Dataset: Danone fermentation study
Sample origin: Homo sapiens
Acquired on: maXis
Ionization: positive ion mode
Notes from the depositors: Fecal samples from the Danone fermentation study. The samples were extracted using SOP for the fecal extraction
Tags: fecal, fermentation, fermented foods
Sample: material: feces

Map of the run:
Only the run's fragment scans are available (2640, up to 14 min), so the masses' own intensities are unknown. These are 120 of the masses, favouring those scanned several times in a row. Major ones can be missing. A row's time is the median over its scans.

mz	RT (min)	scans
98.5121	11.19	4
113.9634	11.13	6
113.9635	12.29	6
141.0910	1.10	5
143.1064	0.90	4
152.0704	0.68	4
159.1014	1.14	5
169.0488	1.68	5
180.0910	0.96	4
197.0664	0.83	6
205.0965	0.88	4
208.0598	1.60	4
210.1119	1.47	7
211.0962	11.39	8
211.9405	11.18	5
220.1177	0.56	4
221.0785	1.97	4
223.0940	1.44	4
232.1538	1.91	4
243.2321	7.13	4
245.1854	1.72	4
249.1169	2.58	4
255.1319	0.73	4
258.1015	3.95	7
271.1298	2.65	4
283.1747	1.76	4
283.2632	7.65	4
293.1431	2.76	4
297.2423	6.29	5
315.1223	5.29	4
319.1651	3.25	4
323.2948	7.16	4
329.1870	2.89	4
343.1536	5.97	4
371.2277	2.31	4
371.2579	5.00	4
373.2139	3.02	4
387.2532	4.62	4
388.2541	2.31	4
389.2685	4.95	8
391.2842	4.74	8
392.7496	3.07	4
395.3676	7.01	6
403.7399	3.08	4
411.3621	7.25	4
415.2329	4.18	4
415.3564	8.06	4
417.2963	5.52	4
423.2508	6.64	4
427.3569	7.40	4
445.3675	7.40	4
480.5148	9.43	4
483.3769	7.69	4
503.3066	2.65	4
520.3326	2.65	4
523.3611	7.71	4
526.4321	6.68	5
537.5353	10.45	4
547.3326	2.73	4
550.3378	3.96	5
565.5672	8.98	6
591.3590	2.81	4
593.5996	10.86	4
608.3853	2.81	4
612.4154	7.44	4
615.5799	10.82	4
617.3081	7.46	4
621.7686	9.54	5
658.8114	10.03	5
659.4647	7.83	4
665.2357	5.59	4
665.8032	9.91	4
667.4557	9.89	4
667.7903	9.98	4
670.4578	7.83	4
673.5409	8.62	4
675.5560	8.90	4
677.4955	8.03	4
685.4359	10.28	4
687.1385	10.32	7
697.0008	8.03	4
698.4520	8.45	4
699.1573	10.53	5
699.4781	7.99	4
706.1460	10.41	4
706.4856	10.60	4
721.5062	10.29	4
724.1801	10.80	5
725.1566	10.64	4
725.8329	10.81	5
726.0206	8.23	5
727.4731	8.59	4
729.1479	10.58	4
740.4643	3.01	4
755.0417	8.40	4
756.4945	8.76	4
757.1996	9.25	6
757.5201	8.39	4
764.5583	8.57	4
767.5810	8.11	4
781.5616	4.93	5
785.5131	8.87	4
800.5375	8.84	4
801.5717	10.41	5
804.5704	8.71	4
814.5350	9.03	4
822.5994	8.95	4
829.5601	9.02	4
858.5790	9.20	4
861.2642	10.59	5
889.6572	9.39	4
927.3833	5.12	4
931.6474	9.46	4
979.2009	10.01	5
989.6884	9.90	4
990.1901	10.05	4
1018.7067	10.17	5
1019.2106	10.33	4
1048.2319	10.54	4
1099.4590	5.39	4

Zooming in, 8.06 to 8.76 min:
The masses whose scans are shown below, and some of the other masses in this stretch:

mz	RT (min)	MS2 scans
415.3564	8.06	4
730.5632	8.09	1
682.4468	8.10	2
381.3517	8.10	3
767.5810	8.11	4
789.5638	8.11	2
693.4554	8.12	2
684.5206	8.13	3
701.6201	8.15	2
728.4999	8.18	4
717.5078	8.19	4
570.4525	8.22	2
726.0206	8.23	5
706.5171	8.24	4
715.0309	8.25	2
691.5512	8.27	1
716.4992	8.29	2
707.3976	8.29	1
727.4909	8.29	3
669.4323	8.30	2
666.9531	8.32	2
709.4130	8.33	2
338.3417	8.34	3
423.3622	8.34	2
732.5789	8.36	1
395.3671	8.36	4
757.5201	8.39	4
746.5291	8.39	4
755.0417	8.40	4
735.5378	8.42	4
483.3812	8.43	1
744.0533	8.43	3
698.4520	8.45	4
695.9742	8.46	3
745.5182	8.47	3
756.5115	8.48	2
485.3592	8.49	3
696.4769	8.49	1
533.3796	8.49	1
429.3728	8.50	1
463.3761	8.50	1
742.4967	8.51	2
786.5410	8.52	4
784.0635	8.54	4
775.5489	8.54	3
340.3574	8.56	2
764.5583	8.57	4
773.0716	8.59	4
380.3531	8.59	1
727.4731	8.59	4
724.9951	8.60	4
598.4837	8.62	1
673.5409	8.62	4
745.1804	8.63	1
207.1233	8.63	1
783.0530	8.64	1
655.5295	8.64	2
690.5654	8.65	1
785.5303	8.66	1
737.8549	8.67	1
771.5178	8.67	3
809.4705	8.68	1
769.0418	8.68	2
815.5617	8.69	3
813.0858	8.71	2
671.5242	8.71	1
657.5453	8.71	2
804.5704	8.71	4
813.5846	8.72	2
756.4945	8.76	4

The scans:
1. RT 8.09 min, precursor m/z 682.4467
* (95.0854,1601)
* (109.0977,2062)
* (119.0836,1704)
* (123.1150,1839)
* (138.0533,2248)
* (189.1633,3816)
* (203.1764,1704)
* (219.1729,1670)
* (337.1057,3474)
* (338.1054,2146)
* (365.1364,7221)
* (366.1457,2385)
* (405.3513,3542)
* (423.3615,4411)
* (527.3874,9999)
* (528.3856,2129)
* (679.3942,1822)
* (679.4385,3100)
Ion C44H60NO5+, likely [M+H]+ of C44H59NO5; structure open. (p = 0.77).
Ranked candidates for C44H59NO5 [M+H]+: 7-Epizucchini factor A, CC1(COC(=O)c2ccccc2)CCC2(C)CCC3(C)C4=C(CCC3(C)C2C1)C1(C)CCC(OC(=O)c2ccc(N)cc2)C(C)(C)C1CC4O (0.29); not listed (0.71)
Peak formulas, by exact mass: 95.0854 C7H11+; 189.1633 C14H21+; 337.1057 C20H17O5+; 365.1364 C22H21O5+; 366.1457 C22H22O5+•; 405.3513 C30H45+; 423.3615 C30H47O+; 527.3874 C37H51O2+

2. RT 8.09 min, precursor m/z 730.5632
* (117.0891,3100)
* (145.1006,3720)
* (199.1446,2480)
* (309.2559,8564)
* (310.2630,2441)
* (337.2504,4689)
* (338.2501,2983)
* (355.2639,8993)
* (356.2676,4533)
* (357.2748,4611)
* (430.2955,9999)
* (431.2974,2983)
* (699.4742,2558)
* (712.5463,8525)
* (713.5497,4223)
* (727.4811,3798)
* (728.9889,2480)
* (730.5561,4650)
Tentative composition C44H76NO7+. This scan alone may not settle the call.

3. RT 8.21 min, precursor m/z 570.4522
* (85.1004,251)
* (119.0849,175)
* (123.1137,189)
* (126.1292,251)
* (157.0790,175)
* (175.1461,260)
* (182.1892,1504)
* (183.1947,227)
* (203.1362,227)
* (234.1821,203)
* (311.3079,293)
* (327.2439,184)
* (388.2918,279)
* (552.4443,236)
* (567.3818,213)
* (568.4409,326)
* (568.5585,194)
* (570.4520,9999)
Low-mass fragments fit 119.0849 C9H11+, 85.1004 C6H13+. No formula scored well. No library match.

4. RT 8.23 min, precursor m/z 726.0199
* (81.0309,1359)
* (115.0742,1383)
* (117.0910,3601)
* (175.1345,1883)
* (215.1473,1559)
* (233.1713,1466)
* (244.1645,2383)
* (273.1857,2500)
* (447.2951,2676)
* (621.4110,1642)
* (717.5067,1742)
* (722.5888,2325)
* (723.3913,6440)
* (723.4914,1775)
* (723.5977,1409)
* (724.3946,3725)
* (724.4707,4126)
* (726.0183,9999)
Low-mass fragments fit 117.0910 C6H13O2+. No formula scored well. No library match.

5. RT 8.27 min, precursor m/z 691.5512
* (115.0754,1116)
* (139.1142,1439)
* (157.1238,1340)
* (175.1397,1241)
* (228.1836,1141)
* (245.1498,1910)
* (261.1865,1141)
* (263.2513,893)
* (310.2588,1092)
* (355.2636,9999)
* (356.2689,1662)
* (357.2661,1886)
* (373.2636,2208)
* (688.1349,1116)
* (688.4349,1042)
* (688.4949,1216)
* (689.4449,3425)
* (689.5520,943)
Tentative composition C42H75O7+. This scan alone may not settle the call.

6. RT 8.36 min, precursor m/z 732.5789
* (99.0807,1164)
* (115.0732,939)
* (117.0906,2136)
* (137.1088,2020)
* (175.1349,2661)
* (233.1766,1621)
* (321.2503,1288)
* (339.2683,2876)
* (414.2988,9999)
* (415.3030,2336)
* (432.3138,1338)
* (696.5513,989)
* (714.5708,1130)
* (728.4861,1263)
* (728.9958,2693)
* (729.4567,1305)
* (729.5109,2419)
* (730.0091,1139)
Tentative composition C44H78NO7+. This scan alone may not settle the call. (p = 0.78).
Peak formulas, by exact mass: 99.0807 C6H11O+; 117.0906 C6H13O2+; 175.1349 C12H17N+•; 233.1766 C15H23NO+•; 339.2683 C24H35O+; 414.2988 C26H40NO3+

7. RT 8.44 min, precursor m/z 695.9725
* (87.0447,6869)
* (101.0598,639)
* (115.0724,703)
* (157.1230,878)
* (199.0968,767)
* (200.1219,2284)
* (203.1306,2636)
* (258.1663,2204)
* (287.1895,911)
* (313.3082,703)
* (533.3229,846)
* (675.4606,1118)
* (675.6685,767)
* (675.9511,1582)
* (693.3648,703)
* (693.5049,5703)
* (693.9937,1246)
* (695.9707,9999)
Low-mass fragments fit 101.0598 C5H9O2+, 87.0447 C4H7O2+. No formula scored well. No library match.

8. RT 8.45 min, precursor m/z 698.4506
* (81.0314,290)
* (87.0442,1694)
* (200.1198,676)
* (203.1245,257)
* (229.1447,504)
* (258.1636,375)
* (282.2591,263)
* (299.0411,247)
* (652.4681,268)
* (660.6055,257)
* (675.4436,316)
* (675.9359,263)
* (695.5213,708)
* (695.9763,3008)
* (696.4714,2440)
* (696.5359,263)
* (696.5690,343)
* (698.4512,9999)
Low-mass fragments fit 87.0442 C4H7O2+. No formula scored well. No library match.

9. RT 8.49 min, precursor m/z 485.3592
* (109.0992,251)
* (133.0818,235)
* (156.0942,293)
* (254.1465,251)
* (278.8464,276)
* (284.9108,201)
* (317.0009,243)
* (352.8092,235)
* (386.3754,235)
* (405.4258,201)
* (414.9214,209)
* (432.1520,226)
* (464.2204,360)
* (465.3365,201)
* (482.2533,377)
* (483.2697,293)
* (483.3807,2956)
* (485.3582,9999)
Tentative composition C29H50NaO4+. This ion alone may not settle the call.

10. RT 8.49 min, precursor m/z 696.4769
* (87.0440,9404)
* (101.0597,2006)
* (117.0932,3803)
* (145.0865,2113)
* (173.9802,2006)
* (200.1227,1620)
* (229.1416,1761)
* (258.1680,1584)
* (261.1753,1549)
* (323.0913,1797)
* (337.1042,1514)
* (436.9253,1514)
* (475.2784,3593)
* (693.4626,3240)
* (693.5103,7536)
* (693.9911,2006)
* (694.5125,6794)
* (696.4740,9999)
Low-mass fragments fit 145.0865 C7H13O3+, 101.0597 C5H9O2+, 87.0440 C4H7O2+. No formula scored well. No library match.

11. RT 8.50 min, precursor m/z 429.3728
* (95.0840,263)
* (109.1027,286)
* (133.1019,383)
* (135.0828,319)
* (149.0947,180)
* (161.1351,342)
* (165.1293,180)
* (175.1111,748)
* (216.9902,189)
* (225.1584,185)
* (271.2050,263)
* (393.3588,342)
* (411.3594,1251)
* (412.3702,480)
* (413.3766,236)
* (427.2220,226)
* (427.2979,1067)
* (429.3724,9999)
Ion formula C29H49O2+; adduct and structure open.

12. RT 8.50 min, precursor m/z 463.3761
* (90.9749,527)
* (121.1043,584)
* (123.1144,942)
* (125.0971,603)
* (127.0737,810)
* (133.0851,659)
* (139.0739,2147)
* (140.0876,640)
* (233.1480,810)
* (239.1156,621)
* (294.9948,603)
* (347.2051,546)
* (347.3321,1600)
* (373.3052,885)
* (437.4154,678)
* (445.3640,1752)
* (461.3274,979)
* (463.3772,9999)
Ion formula C29H51O4+; adduct and structure open. This scan alone may not settle the call.

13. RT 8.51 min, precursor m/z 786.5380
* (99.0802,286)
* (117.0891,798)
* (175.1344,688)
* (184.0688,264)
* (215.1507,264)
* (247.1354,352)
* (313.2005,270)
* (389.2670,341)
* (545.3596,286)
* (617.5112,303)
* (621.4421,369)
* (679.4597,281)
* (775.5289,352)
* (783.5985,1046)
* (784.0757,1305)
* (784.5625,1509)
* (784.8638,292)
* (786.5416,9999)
Tentative composition C44H78NNaO7P+. This ion alone may not settle the call.

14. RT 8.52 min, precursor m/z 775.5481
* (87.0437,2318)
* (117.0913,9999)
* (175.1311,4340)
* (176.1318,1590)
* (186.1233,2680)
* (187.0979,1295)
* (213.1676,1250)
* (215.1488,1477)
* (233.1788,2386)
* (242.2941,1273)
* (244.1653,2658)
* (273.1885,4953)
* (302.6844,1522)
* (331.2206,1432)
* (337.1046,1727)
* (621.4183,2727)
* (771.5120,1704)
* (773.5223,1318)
Low-mass fragments fit 117.0913 C6H13O2+, 87.0437 C4H7O2+. No formula scored well. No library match.

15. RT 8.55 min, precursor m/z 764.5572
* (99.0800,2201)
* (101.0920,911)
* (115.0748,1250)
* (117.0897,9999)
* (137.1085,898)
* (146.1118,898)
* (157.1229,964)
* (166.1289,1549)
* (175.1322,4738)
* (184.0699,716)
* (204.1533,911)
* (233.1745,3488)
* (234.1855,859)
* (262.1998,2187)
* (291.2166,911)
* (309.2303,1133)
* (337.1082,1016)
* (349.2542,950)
Tentative composition C44H79NO7P+. This scan alone may not settle the call. (p = 0.70).
Peak formulas, by exact mass: 99.0800 C6H11O+; 115.0748 C6H11O2+; 157.1229 C9H17O2+; 175.1322 C9H19O3+; 233.1745 C12H25O4+; 234.1855 C15H24NO+; 262.1998 C13H28NO4+; 309.2303 C18H31NO3+•

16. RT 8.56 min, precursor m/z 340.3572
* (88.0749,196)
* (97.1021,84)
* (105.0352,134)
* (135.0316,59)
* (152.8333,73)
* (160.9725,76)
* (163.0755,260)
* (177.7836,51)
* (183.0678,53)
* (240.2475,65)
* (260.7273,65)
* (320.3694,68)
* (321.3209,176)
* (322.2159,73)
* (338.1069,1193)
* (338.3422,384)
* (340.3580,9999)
Tentative composition C22H46NO+.

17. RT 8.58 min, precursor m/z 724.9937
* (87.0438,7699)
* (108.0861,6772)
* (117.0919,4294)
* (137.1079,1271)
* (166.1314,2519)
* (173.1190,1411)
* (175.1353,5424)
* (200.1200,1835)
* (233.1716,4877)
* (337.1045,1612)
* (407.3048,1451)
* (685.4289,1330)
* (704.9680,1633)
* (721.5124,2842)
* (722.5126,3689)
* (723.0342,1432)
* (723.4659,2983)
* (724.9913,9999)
Low-mass fragments fit 137.1079 C8H13N2+, 87.0438 C4H7O2+. No formula scored well. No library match.

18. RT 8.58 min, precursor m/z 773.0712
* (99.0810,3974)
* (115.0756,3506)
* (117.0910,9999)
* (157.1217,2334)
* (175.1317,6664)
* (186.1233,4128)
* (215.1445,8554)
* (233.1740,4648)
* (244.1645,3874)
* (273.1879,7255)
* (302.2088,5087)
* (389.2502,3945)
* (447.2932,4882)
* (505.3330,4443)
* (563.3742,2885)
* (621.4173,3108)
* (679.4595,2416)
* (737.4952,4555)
Low-mass fragments fit 117.0910 C6H13O2+, 115.0756 C6H11O2+, 99.0810 C6H11O+. No formula scored well. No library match.

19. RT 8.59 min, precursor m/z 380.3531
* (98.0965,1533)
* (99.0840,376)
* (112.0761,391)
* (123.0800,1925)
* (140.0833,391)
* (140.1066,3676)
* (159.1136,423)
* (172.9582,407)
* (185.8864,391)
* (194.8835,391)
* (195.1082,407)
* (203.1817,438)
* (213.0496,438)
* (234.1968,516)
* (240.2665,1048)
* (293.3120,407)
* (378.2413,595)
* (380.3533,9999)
Tentative composition C24H46NO2+. (p = 0.59).
Peak formulas, by exact mass: 98.0965 C6H12N+; 112.0761 C6H10NO+; 123.0800 C8H11O+; 140.1066 C8H14NO+; 234.1968 C16H26O+•; 380.3533 C24H46NO2+ (precursor)

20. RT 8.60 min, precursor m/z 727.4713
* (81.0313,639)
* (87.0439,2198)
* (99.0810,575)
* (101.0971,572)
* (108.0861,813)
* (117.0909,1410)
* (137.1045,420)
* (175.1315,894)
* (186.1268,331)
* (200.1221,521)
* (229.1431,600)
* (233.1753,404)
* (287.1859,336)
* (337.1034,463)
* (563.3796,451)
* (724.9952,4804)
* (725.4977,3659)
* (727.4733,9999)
Low-mass fragments fit 117.0909 C6H13O2+, 99.0810 C6H11O+, 87.0439 C4H7O2+. No formula scored well. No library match.

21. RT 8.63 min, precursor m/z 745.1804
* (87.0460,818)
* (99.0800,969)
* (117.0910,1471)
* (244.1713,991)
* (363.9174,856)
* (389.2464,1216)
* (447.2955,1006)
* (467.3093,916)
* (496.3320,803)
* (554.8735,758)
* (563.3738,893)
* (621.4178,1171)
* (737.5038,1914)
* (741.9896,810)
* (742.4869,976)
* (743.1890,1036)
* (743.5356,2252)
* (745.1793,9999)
Low-mass fragments fit 117.0910 C6H13O2+. No formula scored well. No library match.

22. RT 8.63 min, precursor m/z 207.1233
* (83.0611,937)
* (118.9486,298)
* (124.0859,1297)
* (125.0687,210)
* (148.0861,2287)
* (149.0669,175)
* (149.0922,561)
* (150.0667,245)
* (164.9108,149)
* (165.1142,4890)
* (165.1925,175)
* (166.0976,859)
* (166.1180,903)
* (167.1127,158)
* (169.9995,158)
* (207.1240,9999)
Ion C10H15N4O+, likely [M+H]+ of C10H14N4O; structure open. This scan alone may not settle the call. (p = 0.75).
Peak formulas, by exact mass: 83.0611 C4H7N2+; 124.0859 C6H10N3+ (C4H5NO lost); 148.0861 C8H10N3+ (C2H5NO lost); 150.0667 C7H8N3O+ (C3H7N lost); 165.1142 C8H13N4+ (C2H2O lost); 166.0976 C8H12N3O+ (C2H3N lost); 207.1240 C10H15N4O+ (precursor)

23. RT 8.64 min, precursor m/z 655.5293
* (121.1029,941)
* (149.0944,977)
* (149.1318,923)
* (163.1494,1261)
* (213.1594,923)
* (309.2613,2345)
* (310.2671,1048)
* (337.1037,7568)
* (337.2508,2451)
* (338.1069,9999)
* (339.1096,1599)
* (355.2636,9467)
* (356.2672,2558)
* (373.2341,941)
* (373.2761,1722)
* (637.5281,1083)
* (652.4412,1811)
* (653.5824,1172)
Ion formula C42H71O5+; adduct and structure open.

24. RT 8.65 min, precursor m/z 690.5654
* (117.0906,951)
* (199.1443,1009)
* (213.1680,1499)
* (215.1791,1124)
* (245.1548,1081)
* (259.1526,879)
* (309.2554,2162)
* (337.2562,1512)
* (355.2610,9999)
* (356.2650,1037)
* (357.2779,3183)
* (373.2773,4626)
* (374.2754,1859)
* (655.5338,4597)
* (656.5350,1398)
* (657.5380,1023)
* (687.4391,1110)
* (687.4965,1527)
Ion formula C42H76NO6+; adduct and structure open.

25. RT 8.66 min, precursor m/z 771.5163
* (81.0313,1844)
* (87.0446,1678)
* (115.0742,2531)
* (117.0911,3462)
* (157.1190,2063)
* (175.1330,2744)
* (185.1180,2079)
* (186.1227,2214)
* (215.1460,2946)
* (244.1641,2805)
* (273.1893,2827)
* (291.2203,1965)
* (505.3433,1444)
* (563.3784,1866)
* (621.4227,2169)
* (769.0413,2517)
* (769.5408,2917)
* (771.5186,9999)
Low-mass fragments fit 117.0911 C6H13O2+, 87.0446 C4H7O2+. No formula scored well. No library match.

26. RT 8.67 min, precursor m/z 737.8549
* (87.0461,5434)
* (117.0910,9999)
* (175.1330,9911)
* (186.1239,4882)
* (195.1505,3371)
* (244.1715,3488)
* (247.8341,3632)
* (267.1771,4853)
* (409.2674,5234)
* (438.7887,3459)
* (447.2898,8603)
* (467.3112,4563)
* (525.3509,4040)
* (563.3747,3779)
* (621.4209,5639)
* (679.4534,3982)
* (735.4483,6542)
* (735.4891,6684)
Low-mass fragments fit 117.0910 C6H13O2+. No formula scored well. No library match.

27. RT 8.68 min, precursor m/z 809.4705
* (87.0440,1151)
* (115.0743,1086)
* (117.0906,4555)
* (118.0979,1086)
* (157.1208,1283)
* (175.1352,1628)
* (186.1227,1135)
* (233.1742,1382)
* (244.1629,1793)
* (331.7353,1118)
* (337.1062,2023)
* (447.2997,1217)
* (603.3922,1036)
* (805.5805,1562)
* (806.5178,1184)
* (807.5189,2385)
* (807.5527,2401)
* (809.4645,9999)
Tentative composition C43H69O14+. This scan alone may not settle the call.

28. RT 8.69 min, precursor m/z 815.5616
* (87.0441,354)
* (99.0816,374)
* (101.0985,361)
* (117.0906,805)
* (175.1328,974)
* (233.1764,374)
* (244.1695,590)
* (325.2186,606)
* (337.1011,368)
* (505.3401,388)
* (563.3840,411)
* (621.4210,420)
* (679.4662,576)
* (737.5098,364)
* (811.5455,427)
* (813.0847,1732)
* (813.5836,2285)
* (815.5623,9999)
Tentative composition C42H82NNaO10P+. The selected precursor is its M+1 isotope peak.

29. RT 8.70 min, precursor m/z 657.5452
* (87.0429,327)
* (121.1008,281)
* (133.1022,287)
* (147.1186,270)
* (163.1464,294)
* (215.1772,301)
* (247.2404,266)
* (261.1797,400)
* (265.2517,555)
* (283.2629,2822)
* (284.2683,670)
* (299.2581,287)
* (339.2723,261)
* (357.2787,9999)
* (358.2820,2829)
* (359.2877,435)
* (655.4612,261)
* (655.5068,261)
Ion C42H73O5+, likely [M+H]+ of C42H72O5; structure open. (p = 0.80). Class: Steroids and steroid derivatives. This scan alone may not settle the call.
Ranked candidates for C42H72O5 [M+H]+: CCCCCCCCC=CCCCCCCCC(=O)OC1CCC2(C)C(CCC3C2CC(O)C2(C)C(C(C)CCC(=O)O)CCC32)C1 (0.23); CCCCCCCCC=CCCCCCCCC(=O)OC1CCC2(C)C(C1)CC(O)C1C2CCC2(C)C(C(C)CCC(=O)O)CCC12 (in silico) (0.06); CCCCCCCCC=CCCCCCCCC(=O)OC1CC2CC(O)CCC2(C)C2CCC3(C)C(C(C)CCC(=O)O)CCC3C12 (0.03); not listed (0.68)
Peak formulas, by exact mass: 265.2517 C18H33O+; 283.2629 C18H35O2+; 357.2787 C24H37O2+

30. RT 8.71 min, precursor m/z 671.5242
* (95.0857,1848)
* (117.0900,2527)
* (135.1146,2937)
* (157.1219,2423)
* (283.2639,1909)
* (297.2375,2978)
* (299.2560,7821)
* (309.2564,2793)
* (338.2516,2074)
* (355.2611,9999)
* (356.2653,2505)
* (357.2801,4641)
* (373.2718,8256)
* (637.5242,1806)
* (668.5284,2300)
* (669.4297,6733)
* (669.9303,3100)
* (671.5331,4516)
Ion formula C42H71O6+; adduct and structure open. This scan alone may not settle the call.

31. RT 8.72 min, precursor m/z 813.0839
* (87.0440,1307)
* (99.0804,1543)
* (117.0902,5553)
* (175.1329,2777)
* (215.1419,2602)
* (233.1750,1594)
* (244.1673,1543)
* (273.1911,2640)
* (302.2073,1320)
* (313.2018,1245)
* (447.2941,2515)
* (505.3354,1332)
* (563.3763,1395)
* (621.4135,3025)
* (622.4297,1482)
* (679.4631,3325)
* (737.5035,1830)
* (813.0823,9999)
Low-mass fragments fit 99.0804 C6H11O+, 87.0440 C4H7O2+. No formula scored well. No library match.

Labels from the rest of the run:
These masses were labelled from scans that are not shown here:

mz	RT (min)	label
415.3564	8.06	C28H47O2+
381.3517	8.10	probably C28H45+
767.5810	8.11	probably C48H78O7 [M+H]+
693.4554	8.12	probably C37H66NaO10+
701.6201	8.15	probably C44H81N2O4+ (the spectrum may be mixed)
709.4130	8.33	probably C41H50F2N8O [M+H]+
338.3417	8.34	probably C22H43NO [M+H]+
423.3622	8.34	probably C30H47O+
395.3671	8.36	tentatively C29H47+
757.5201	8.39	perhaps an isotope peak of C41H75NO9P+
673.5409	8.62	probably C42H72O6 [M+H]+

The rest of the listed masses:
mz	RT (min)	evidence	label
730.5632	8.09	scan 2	tentatively C44H76NO7+
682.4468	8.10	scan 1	probably C44H59NO5 [M+H]+
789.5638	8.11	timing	probably [M+Na]+ of the molecule that gives 767.5810 (C48H78O7)
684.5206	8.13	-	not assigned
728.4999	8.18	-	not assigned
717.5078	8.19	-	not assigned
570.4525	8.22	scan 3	not assigned
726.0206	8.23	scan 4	not assigned
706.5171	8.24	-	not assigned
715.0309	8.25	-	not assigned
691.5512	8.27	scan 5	tentatively C42H75O7+
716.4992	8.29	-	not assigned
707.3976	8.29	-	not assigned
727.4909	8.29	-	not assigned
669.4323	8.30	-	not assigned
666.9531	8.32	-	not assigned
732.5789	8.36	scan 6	tentatively C44H78NO7+
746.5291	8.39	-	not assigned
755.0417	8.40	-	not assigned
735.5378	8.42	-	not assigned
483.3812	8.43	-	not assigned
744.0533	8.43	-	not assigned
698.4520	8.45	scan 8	not assigned
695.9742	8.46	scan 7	not assigned
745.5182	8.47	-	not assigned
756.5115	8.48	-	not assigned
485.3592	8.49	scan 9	tentatively C29H50NaO4+
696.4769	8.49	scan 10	not assigned
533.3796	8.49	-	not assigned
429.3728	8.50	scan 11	probably C29H49O2+
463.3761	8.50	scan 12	probably C29H51O4+
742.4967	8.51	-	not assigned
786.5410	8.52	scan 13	tentatively C44H78NNaO7P+
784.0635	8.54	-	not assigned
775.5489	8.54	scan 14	not assigned
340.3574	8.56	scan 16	tentatively C22H46NO+
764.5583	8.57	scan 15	tentatively C44H79NO7P+
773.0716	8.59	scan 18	not assigned
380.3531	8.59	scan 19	tentatively C24H46NO2+
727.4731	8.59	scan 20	not assigned
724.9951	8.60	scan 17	not assigned
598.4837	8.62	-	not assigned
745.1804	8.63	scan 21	not assigned
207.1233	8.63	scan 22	probably C10H14N4O [M+H]+
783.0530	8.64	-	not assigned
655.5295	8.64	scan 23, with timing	probably [M+H-H2O]+ of the molecule that gives 673.5409 (C42H72O6)
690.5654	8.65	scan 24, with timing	probably [M+NH4]+ of the molecule that gives 673.5409 (C42H72O6)
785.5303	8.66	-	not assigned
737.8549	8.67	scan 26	not assigned
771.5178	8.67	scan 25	not assigned
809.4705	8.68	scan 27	tentatively C43H69O14+
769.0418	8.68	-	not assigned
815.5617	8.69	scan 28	perhaps an isotope peak of C42H82NNaO10P+
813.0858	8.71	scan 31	not assigned
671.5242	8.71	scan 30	probably C42H71O6+
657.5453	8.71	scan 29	probably C42H72O5 [M+H]+
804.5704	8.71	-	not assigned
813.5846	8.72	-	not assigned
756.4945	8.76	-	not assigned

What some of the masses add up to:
- At 8.11 min, 2 masses probably come from one molecule, C48H78O7: 767.5810 [M+H]+ and 789.5638 [M+Na]+.
- At 8.62 min, 3 masses probably come from one molecule, C42H72O6: 673.5409 [M+H]+, 690.5654 [M+NH4]+ and 655.5295 [M+H-H2O]+.